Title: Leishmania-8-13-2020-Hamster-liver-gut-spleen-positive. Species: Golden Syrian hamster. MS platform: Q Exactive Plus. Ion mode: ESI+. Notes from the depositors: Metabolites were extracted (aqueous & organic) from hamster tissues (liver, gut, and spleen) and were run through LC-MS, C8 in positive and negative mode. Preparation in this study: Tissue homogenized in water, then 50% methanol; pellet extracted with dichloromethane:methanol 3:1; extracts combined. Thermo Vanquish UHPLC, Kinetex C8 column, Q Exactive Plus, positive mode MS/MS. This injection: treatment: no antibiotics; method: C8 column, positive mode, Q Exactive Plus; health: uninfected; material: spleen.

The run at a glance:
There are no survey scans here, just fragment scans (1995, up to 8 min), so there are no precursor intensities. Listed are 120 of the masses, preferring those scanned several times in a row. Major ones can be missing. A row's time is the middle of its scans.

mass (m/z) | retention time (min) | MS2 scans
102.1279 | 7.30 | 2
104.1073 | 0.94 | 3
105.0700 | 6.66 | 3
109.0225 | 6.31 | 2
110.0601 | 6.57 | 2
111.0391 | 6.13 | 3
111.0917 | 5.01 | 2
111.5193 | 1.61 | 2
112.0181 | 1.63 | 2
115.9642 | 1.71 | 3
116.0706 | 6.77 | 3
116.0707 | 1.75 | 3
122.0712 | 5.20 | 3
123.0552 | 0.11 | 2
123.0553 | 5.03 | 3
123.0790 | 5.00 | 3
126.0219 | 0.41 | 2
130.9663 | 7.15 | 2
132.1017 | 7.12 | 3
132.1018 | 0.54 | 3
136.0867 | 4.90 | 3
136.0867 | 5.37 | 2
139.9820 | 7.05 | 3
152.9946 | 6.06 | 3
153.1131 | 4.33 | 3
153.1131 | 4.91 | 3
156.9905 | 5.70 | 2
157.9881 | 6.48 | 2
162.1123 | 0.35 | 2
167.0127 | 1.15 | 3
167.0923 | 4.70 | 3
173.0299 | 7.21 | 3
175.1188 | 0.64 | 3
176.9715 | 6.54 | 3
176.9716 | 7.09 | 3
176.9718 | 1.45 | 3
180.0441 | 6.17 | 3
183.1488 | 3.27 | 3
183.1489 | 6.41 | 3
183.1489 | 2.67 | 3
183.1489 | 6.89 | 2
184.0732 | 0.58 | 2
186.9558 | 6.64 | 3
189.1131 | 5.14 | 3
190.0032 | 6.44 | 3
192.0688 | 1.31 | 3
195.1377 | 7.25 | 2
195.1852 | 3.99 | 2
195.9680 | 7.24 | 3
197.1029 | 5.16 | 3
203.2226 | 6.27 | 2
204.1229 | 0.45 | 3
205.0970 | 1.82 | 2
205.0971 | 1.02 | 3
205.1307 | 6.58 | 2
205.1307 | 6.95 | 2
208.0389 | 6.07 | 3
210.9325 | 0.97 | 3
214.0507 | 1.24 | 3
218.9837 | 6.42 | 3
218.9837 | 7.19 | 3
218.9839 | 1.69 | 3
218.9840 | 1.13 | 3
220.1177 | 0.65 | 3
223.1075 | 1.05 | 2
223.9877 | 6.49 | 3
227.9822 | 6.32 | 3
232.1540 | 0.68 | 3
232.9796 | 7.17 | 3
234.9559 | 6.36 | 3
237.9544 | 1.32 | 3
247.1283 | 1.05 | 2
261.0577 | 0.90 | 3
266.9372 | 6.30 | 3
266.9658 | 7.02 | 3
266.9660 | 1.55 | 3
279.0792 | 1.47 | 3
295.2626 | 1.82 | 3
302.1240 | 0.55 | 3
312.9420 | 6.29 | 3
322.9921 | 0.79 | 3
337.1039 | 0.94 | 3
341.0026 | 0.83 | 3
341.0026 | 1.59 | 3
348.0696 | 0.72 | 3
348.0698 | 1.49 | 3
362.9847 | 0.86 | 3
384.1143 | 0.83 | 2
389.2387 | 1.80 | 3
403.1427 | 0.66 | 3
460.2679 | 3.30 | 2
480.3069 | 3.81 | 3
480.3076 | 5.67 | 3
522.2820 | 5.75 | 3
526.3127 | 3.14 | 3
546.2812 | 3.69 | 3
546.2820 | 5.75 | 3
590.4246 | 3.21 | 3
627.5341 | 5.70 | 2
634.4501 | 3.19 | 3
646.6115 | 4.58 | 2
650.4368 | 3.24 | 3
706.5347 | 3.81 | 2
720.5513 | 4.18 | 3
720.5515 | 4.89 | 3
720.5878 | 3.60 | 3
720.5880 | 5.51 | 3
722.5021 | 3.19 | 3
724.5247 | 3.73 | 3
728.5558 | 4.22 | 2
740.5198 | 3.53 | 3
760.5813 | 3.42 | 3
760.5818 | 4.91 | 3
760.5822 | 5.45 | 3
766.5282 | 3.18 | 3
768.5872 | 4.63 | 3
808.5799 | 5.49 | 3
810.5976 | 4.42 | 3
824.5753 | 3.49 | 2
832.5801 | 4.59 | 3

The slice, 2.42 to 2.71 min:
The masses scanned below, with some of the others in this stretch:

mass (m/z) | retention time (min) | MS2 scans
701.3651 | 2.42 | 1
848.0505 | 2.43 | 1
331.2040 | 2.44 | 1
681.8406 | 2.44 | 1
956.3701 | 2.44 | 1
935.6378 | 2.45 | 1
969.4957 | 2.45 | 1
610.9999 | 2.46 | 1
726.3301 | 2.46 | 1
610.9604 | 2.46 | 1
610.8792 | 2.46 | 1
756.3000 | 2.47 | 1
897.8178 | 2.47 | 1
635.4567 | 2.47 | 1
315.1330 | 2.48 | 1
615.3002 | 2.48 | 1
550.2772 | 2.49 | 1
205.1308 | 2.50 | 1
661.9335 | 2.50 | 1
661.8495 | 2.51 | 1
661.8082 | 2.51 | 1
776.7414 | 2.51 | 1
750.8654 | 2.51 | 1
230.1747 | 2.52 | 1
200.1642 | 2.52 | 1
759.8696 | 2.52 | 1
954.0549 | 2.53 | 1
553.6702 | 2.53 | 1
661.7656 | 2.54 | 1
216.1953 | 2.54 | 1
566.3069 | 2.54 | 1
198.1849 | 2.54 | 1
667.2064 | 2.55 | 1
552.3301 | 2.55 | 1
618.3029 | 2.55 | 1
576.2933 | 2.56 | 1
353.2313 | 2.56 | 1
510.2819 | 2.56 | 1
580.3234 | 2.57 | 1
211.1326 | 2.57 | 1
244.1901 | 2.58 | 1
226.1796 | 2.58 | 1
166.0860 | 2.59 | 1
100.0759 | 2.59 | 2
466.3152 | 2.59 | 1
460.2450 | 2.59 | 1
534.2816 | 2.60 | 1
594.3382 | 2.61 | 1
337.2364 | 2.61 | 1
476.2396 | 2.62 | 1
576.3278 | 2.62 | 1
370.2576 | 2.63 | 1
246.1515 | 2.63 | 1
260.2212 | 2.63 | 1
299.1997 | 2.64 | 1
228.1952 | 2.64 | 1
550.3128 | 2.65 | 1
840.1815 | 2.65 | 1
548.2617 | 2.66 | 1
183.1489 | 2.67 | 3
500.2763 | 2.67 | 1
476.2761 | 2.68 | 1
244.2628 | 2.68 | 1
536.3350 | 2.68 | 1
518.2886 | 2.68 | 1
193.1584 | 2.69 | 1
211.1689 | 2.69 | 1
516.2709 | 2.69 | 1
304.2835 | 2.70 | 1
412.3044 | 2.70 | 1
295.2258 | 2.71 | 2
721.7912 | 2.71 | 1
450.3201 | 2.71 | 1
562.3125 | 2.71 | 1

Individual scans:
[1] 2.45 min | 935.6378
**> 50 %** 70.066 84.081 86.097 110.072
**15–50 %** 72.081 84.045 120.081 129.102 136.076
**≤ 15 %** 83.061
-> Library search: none. No formula scored well. Fragments with one fitting formula: 120.081 C8H10N+, 86.097 C5H12N+, 84.081 C5H10N+, 84.045 C4H6NO+, 83.061 C4H7N2+, 72.081 C4H10N+, 70.066 C4H8N+.

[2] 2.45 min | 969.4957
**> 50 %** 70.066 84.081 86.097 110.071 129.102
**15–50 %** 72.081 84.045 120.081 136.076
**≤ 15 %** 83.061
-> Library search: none. No formula scored well. Fragments with one fitting formula: 120.081 C8H10N+, 86.097 C5H12N+, 84.081 C5H10N+, 84.045 C4H6NO+, 83.061 C4H7N2+, 72.081 C4H10N+, 70.066 C4H8N+.

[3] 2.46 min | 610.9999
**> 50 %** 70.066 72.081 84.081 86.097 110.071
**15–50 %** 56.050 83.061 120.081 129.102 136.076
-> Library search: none. No formula scored well. Fragments with one fitting formula: 120.081 C8H10N+, 86.097 C5H12N+, 84.081 C5H10N+, 83.061 C4H7N2+, 72.081 C4H10N+, 70.066 C4H8N+, 56.050 C3H6N+.

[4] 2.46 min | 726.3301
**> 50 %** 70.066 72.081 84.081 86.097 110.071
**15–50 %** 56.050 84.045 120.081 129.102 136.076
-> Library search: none. No formula scored well. Fragments with one fitting formula: 120.081 C8H10N+, 86.097 C5H12N+, 84.081 C5H10N+, 84.045 C4H6NO+, 72.081 C4H10N+, 70.066 C4H8N+, 56.050 C3H6N+.

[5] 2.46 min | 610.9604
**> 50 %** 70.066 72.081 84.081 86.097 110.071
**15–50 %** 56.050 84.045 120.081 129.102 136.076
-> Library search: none. No formula scored well. Fragments with one fitting formula: 120.081 C8H10N+, 86.097 C5H12N+, 84.081 C5H10N+, 84.045 C4H6NO+, 72.081 C4H10N+, 70.066 C4H8N+, 56.050 C3H6N+.

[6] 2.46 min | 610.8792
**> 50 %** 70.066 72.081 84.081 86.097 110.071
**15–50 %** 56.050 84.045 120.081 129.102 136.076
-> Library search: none. No formula scored well. Fragments with one fitting formula: 120.081 C8H10N+, 86.097 C5H12N+, 84.081 C5H10N+, 84.045 C4H6NO+, 72.081 C4H10N+, 70.066 C4H8N+, 56.050 C3H6N+.

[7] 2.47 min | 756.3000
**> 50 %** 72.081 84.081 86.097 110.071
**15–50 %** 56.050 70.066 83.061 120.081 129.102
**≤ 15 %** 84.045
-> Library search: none. No formula scored well. Fragments with one fitting formula: 120.081 C8H10N+, 86.097 C5H12N+, 84.081 C5H10N+, 84.045 C4H6NO+, 83.061 C4H7N2+, 72.081 C4H10N+, 70.066 C4H8N+, 56.050 C3H6N+.

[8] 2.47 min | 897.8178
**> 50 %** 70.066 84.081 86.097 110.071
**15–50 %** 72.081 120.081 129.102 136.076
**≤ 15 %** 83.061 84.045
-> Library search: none. No formula scored well. Fragments with one fitting formula: 120.081 C8H10N+, 86.097 C5H12N+, 84.081 C5H10N+, 84.045 C4H6NO+, 83.061 C4H7N2+, 72.081 C4H10N+, 70.066 C4H8N+.

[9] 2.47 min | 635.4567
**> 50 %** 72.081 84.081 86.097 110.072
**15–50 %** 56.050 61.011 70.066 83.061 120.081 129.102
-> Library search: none. No formula scored well. Fragments with one fitting formula: 120.081 C8H10N+, 86.097 C5H12N+, 84.081 C5H10N+, 83.061 C4H7N2+, 72.081 C4H10N+, 70.066 C4H8N+, 56.050 C3H6N+.

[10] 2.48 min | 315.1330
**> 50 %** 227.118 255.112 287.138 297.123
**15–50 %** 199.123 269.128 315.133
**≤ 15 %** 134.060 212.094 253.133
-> Tentatively C=CC1=C(C)C(=O)NC1=Cc1[nH]c(C=O)c(CCC(=O)O)c1C or a related isomer (C17H18N2O4, [M+H]+). Likely class: Tetrapyrroles and derivatives.
Peak assignments: 134.060 C8H8NO+ | 199.123 C13H15N2+ | 212.094 C13H12N2O+• | 227.118 C14H15N2O+ | 253.133 C16H17N2O+ | 255.112 C15H15N2O2+ | 269.128 C16H17N2O2+ | 287.138 C16H19N2O3+ | 297.123 C17H17N2O3+ | 315.133 precursor
Candidates for C17H18N2O4 [M+H]+, with the chance of each: C=CC1=C(C)C(=O)NC1=Cc1[nH]c(C=O)c(CCC(=O)O)c1C (0.41) | C=CC1=C(C)C(=Cc2[nH]c(C=O)c(CCC(=O)O)c2C)NC1=O (0.23) | none of these (0.36)

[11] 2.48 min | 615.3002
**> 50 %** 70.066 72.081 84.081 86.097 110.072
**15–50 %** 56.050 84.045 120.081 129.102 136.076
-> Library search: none. No formula scored well. Fragments with one fitting formula: 120.081 C8H10N+, 86.097 C5H12N+, 84.081 C5H10N+, 84.045 C4H6NO+, 72.081 C4H10N+, 70.066 C4H8N+, 56.050 C3H6N+.

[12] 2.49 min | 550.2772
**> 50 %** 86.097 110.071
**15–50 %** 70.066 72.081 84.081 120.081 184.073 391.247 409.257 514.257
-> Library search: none. No formula scored well. Neutral losses: 2 H2O to 514.257. Fragments with one fitting formula: 120.081 C8H10N+, 86.097 C5H12N+, 84.081 C5H10N+, 72.081 C4H10N+, 70.066 C4H8N+.

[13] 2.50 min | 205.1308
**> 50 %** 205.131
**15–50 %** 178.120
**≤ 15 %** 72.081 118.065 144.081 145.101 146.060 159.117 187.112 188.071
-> Ion formula probably C10H18N2NaO+.
Peak assignments: 72.081 C4H10N+ | 118.065 C8H8N+ | 178.120 C9H17NNaO+ | 205.131 precursor

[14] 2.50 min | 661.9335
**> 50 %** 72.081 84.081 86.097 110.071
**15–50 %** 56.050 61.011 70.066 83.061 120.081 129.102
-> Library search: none. No formula scored well. Fragments with one fitting formula: 120.081 C8H10N+, 86.097 C5H12N+, 84.081 C5H10N+, 83.061 C4H7N2+, 72.081 C4H10N+, 70.066 C4H8N+, 56.050 C3H6N+.

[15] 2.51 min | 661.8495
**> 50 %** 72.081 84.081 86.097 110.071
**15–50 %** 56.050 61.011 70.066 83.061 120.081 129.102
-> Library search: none. No formula scored well. Fragments with one fitting formula: 120.081 C8H10N+, 86.097 C5H12N+, 84.081 C5H10N+, 83.061 C4H7N2+, 72.081 C4H10N+, 70.066 C4H8N+, 56.050 C3H6N+.

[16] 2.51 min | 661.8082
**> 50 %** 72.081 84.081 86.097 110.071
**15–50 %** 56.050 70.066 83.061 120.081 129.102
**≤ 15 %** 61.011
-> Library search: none. No formula scored well. Fragments with one fitting formula: 120.081 C8H10N+, 86.097 C5H12N+, 84.081 C5H10N+, 83.061 C4H7N2+, 72.081 C4H10N+, 70.066 C4H8N+, 56.050 C3H6N+.

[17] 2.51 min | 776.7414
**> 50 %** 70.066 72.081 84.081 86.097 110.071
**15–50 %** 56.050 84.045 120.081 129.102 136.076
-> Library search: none. No formula scored well. Fragments with one fitting formula: 120.081 C8H10N+, 86.097 C5H12N+, 84.081 C5H10N+, 84.045 C4H6NO+, 72.081 C4H10N+, 70.066 C4H8N+, 56.050 C3H6N+.

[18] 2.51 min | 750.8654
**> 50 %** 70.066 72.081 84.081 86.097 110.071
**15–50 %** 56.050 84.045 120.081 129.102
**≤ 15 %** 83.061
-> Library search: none. No formula scored well. Fragments with one fitting formula: 120.081 C8H10N+, 86.097 C5H12N+, 84.081 C5H10N+, 84.045 C4H6NO+, 83.061 C4H7N2+, 72.081 C4H10N+, 70.066 C4H8N+, 56.050 C3H6N+.

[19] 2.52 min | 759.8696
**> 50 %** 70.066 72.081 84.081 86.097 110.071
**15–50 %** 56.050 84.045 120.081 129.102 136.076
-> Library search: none. No formula scored well. Fragments with one fitting formula: 120.081 C8H10N+, 110.071 C5H8N3+, 86.097 C5H12N+, 84.081 C5H10N+, 84.045 C4H6NO+, 72.081 C4H10N+, 70.066 C4H8N+, 56.050 C3H6N+.

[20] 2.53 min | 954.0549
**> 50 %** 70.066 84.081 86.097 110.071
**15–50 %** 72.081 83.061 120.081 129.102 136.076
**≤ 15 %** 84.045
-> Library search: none. No formula scored well. Fragments with one fitting formula: 120.081 C8H10N+, 86.097 C5H12N+, 84.081 C5H10N+, 84.045 C4H6NO+, 83.061 C4H7N2+, 72.081 C4H10N+, 70.066 C4H8N+.

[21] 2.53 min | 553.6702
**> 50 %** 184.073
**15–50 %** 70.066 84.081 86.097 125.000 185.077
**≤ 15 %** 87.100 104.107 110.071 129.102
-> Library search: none. No formula scored well. Fragments with one fitting formula: 104.107 C5H14NO+, 86.097 C5H12N+, 84.081 C5H10N+, 70.066 C4H8N+.

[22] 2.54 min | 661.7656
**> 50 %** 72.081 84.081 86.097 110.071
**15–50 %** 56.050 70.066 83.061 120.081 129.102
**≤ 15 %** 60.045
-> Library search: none. No formula scored well. Fragments with one fitting formula: 120.081 C8H10N+, 86.097 C5H12N+, 84.081 C5H10N+, 83.061 C4H7N2+, 72.081 C4H10N+, 70.066 C4H8N+, 60.045 C2H6NO+, 56.050 C3H6N+.

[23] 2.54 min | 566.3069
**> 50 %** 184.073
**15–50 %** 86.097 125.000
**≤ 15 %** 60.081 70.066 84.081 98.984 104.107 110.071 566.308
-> Ion formula probably C24H50NNaO10P+. This ion alone may not settle the call.
Peak assignments: 60.081 C3H10N+ | 86.097 C5H12N+ | 566.308 precursor

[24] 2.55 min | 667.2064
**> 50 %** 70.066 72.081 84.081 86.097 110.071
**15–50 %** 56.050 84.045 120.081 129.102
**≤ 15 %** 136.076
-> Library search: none. No formula scored well. Fragments with one fitting formula: 120.081 C8H10N+, 86.097 C5H12N+, 84.081 C5H10N+, 84.045 C4H6NO+, 72.081 C4H10N+, 70.066 C4H8N+, 56.050 C3H6N+.

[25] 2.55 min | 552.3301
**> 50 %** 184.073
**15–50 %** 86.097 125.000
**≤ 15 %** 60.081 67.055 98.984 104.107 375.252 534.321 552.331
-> A weak lead: LPC 18:2;O2, C26H50NO9P, [M+H]+.
Peak assignments: 60.081 C3H10N+ | 86.097 C5H12N+ | 104.107 C5H14NO+ | 125.000 C2H6O4P+ | 184.073 C5H15NO4P+ | 534.321 C26H49NO8P+ | 552.331 precursor

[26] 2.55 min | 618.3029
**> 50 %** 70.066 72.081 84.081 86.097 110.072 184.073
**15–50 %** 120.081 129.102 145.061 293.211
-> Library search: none. No formula scored well. Fragments with one fitting formula: 145.061 C5H9N2O3+, 120.081 C8H10N+, 86.097 C5H12N+, 84.081 C5H10N+, 72.081 C4H10N+, 70.066 C4H8N+.

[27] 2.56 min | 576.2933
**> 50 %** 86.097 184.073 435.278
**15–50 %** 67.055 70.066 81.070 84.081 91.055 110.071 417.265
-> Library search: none. Ranked ion formulas (unconfirmed): C27H47NO10P+, score 0.76; C32H43NNaO7+, score 0.12. The first would be C27H46NO10P as [M+H]+. Under C27H47NO10P+: peaks explained: 435.278 C25H39O6+, 417.265 C25H37O5+, 184.073 C5H15NO4P+, 91.055 C7H7+, 86.097 C5H12N+, 84.081 C5H10N+, 81.070 C6H9+, 70.066 C4H8N+, 67.055 C5H7+. Neutral losses: C2H8NO4P to 435.278.

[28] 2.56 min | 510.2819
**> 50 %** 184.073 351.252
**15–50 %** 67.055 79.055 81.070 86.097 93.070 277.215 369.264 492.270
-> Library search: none. Ranked ion formulas (unconfirmed): C23H45NO9P+, score 0.84; C28H41NNaO6+, score 0.10. The first would be C23H44NO9P as [M+H]+. Under C23H45NO9P+: fragments: 492.270 C23H43NO8P+, 369.264 C21H37O5+, 351.252 C21H35O4+, 277.215 C18H29O2+, 184.073 C5H15NO4P+, 93.070 C7H9+, 86.097 C5H12N+, 81.070 C6H9+, 79.055 C6H7+, 67.055 C5H7+. Neutral losses: C2H8NO4P to 369.264.

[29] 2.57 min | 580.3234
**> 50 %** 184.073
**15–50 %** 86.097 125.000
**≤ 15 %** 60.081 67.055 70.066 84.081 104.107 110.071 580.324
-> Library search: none. Ranked ion formulas (unconfirmed): C27H51NO10P+, score 0.56; C32H47NNaO7+, score 0.09. The first would be C27H50NO10P as [M+H]+. Under C27H51NO10P+: fragments: 184.073 C5H15NO4P+, 125.000 C2H6O4P+, 86.097 C5H12N+, 84.081 C5H10N+, 70.066 C4H8N+, 60.081 C3H10N+.

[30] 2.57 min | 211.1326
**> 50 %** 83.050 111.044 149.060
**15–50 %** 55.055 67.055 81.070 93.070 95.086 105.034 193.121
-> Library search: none. No formula scored well. Fragments with one fitting formula: 95.086 C7H11+, 93.070 C7H9+, 83.050 C5H7O+, 81.070 C6H9+, 67.055 C5H7+, 55.055 C4H7+.

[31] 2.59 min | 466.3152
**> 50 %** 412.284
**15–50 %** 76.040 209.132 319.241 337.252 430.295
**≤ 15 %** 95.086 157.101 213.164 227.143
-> [M+H]+, C26H43NO6, CC(CCC(=O)NCC(=O)O)C1CCC2C3C(O)CC4CC(O)CCC4(C)C3CC(O)C12C, glycocholic acid [level 2].
Peak assignments: 76.040 C2H6NO2+ | 95.086 C7H11+ | 157.101 C12H13+ | 209.132 C16H17+ | 213.164 C16H21+ | 227.143 C16H19O+ | 319.241 C24H31+ | 337.252 C24H33O+ | 412.284 C26H38NO3+ | 430.295 C26H40NO4+

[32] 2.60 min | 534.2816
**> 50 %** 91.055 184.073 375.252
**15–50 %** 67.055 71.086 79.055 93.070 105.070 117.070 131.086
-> Ion formula probably C25H45NO9P+.
Peak assignments: 67.055 C5H7+ | 71.086 C5H11+ | 79.055 C6H7+ | 91.055 C7H7+ | 93.070 C7H9+ | 105.070 C8H9+ | 117.070 C9H9+ | 131.086 C10H11+ | 184.073 C5H15NO4P+ | 375.252 C23H35O4+

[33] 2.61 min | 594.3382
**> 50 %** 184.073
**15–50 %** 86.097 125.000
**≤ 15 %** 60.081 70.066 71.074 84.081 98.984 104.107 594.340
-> Ion formula probably C28H53NO10P+. This ion alone may not settle the call.
Peak assignments: 60.081 C3H10N+ | 86.097 C5H12N+ | 125.000 C2H6O4P+ | 184.073 C5H15NO4P+ | 594.340 precursor

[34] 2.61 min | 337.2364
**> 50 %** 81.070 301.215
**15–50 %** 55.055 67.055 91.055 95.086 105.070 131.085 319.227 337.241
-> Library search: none. No formula scored well. Neutral losses: H2O to 319.227. Fragments with one fitting formula: 131.085 C10H11+, 105.070 C8H9+, 95.086 C7H11+, 91.055 C7H7+, 81.070 C6H9+, 67.055 C5H7+, 55.055 C4H7+.

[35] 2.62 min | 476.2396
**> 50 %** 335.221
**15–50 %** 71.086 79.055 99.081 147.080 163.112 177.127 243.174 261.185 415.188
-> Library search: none. Ranked ion formulas (unconfirmed): C22H39NO8P+, score 0.85. The first would be C22H38NO8P as [M+H]+. Under C22H39NO8P+: fragments: 415.188 C20H32O7P+, 335.221 C20H31O4+, 261.185 C17H25O2+, 243.174 C17H23O+, 177.127 C12H17O+, 163.112 C11H15O+, 147.080 C10H11O+, 99.081 C6H11O+, 79.055 C6H7+, 71.086 C5H11+. Neutral losses: C2H8NO4P to 335.221.

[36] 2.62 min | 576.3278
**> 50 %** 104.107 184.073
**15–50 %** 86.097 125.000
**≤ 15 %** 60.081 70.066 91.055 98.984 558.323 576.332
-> C28H51NO9P+; most likely C28H50NO9P as [M+H]+. No structure assigned.
Peak assignments: 60.081 C3H10N+ | 70.066 C4H8N+ | 86.097 C5H12N+ | 91.055 C7H7+ | 98.984 H4O4P+ | 104.107 C5H14NO+ | 125.000 C2H6O4P+ | 184.073 C5H15NO4P+ | 558.323 C28H49NO8P+ | 576.332 precursor

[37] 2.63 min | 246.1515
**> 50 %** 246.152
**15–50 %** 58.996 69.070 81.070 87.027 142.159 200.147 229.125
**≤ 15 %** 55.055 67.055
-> Likely 2-octyl-1,3-thiazolidine-4-carboxylic acid, CCCCCCCCC1NC(C(=O)O)CS1 (C12H23NO2S, [M+H]+). Likely class: Carboxylic acids and derivatives.
Peak assignments: 55.055 C4H7+ | 58.996 C2H3S+ | 67.055 C5H7+ | 69.070 C5H9+ | 81.070 C6H9+ | 87.027 C4H7S+ | 142.159 C9H20N+ | 200.147 C11H22NS+ | 229.125 C12H21O2S+ | 246.152 precursor
Candidates for C12H23NO2S [M+H]+, with the chance of each: 2-octyl-1,3-thiazolidine-4-carboxylic acid, CCCCCCCCC1NC(C(=O)O)CS1 (0.70) | none of these (0.30)

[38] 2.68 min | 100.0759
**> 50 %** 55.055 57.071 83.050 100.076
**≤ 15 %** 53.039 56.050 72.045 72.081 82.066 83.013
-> Composition C5H10NO+; not identified further.
Peak assignments: 55.055 C4H7+ | 57.071 C4H9+ | 72.081 C4H10N+ | 83.050 C5H7O+ | 100.076 precursor

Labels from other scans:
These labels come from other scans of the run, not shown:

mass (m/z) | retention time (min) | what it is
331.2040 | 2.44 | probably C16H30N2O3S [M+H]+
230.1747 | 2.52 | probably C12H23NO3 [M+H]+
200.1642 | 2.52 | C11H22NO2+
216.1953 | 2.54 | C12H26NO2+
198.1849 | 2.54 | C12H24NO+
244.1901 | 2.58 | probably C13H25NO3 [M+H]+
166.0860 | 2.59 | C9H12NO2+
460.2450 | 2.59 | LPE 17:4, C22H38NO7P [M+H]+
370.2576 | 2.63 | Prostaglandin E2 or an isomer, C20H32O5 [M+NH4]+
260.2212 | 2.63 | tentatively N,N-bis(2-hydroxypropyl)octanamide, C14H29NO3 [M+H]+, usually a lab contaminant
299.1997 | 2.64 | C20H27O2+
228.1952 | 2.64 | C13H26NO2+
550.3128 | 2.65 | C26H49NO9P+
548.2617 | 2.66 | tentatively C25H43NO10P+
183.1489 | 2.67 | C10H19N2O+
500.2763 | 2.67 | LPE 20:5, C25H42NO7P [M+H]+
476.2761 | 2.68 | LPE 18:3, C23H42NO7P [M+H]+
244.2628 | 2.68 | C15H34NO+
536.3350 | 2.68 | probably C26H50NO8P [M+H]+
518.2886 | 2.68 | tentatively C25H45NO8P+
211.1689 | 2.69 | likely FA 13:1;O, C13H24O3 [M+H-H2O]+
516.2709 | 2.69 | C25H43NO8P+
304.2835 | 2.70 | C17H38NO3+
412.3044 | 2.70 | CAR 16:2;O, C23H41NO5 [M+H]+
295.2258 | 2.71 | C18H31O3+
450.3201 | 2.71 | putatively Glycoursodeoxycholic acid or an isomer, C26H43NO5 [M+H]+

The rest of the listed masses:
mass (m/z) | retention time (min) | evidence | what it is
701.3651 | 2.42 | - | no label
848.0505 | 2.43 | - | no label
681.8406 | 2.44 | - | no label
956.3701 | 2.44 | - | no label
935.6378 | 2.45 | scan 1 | no label
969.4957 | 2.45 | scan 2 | no label
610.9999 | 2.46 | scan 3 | no label
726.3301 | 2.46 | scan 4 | no label
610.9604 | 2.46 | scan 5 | no label
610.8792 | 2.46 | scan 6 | no label
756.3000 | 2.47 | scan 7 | no label
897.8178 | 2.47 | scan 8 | no label
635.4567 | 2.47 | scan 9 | no label
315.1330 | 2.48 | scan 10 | tentatively C=CC1=C(C)C(=O)NC1=Cc1[nH]c(C=O)c(CCC(=O)O)c1C or an isomer, C17H18N2O4 [M+H]+
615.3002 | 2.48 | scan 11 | no label
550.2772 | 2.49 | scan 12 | no label
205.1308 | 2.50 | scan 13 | tentatively C10H18N2NaO+
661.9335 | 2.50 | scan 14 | no label
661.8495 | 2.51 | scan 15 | no label
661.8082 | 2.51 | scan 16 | no label
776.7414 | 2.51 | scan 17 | no label
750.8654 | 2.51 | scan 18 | no label
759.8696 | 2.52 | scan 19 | no label
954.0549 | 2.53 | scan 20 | no label
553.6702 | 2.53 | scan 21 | no label
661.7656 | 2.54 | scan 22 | no label
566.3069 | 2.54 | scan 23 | tentatively C24H50NNaO10P+
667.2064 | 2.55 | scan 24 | no label
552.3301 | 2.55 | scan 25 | tentatively LPC 18:2;O2, C26H50NO9P [M+H]+
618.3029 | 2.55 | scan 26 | no label
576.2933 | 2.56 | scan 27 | no label
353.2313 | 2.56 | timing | probably [M+H]+ of the molecule that gives 370.2576 (Prostaglandin E2 or an isomer)
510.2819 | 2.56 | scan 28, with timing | probably [M+2Na-H]+ of the molecule that gives 466.3152 (putatively glycocholic acid)
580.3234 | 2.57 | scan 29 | no label
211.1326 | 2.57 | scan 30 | no label
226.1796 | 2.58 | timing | probably [M+H-H2O]+ of the molecule that gives 244.1901 (C13H25NO3)
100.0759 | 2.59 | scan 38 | C5H10NO+
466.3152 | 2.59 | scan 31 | putatively glycocholic acid, C26H43NO6 [M+H]+
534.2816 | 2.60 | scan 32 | tentatively C25H45NO9P+
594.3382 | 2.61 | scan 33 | tentatively C28H53NO10P+
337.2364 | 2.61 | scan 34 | no label
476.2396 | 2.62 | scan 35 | no label
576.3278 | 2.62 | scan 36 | probably C28H50NO9P [M+H]+
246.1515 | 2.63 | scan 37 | likely 2-octyl-1,3-thiazolidine-4-carboxylic acid, C12H23NO2S [M+H]+
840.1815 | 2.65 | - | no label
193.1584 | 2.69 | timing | probably [M+H-2H2O]+ of the molecule that gives 211.1689 (likely FA 13:1;O)
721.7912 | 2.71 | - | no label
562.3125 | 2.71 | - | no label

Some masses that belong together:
- At 2.58 min, 2 masses probably come from one molecule, C13H25NO3: 244.1901 [M+H]+ and 226.1796 [M+H-H2O]+.
- At 2.59 min, 2 masses probably come from one molecule, putatively glycocholic acid (C26H43NO6): 466.3152 [M+H]+ and 510.2819 [M+2Na-H]+.
- At 2.63 min, 2 masses probably come from one molecule, Prostaglandin E2 or an isomer (C20H32O5): 370.2576 [M+NH4]+ and 353.2313 [M+H]+.
- At 2.69 min, 2 masses probably come from one molecule, likely FA 13:1;O (C13H24O3): 211.1689 [M+H-H2O]+ and 193.1584 [M+H-2H2O]+.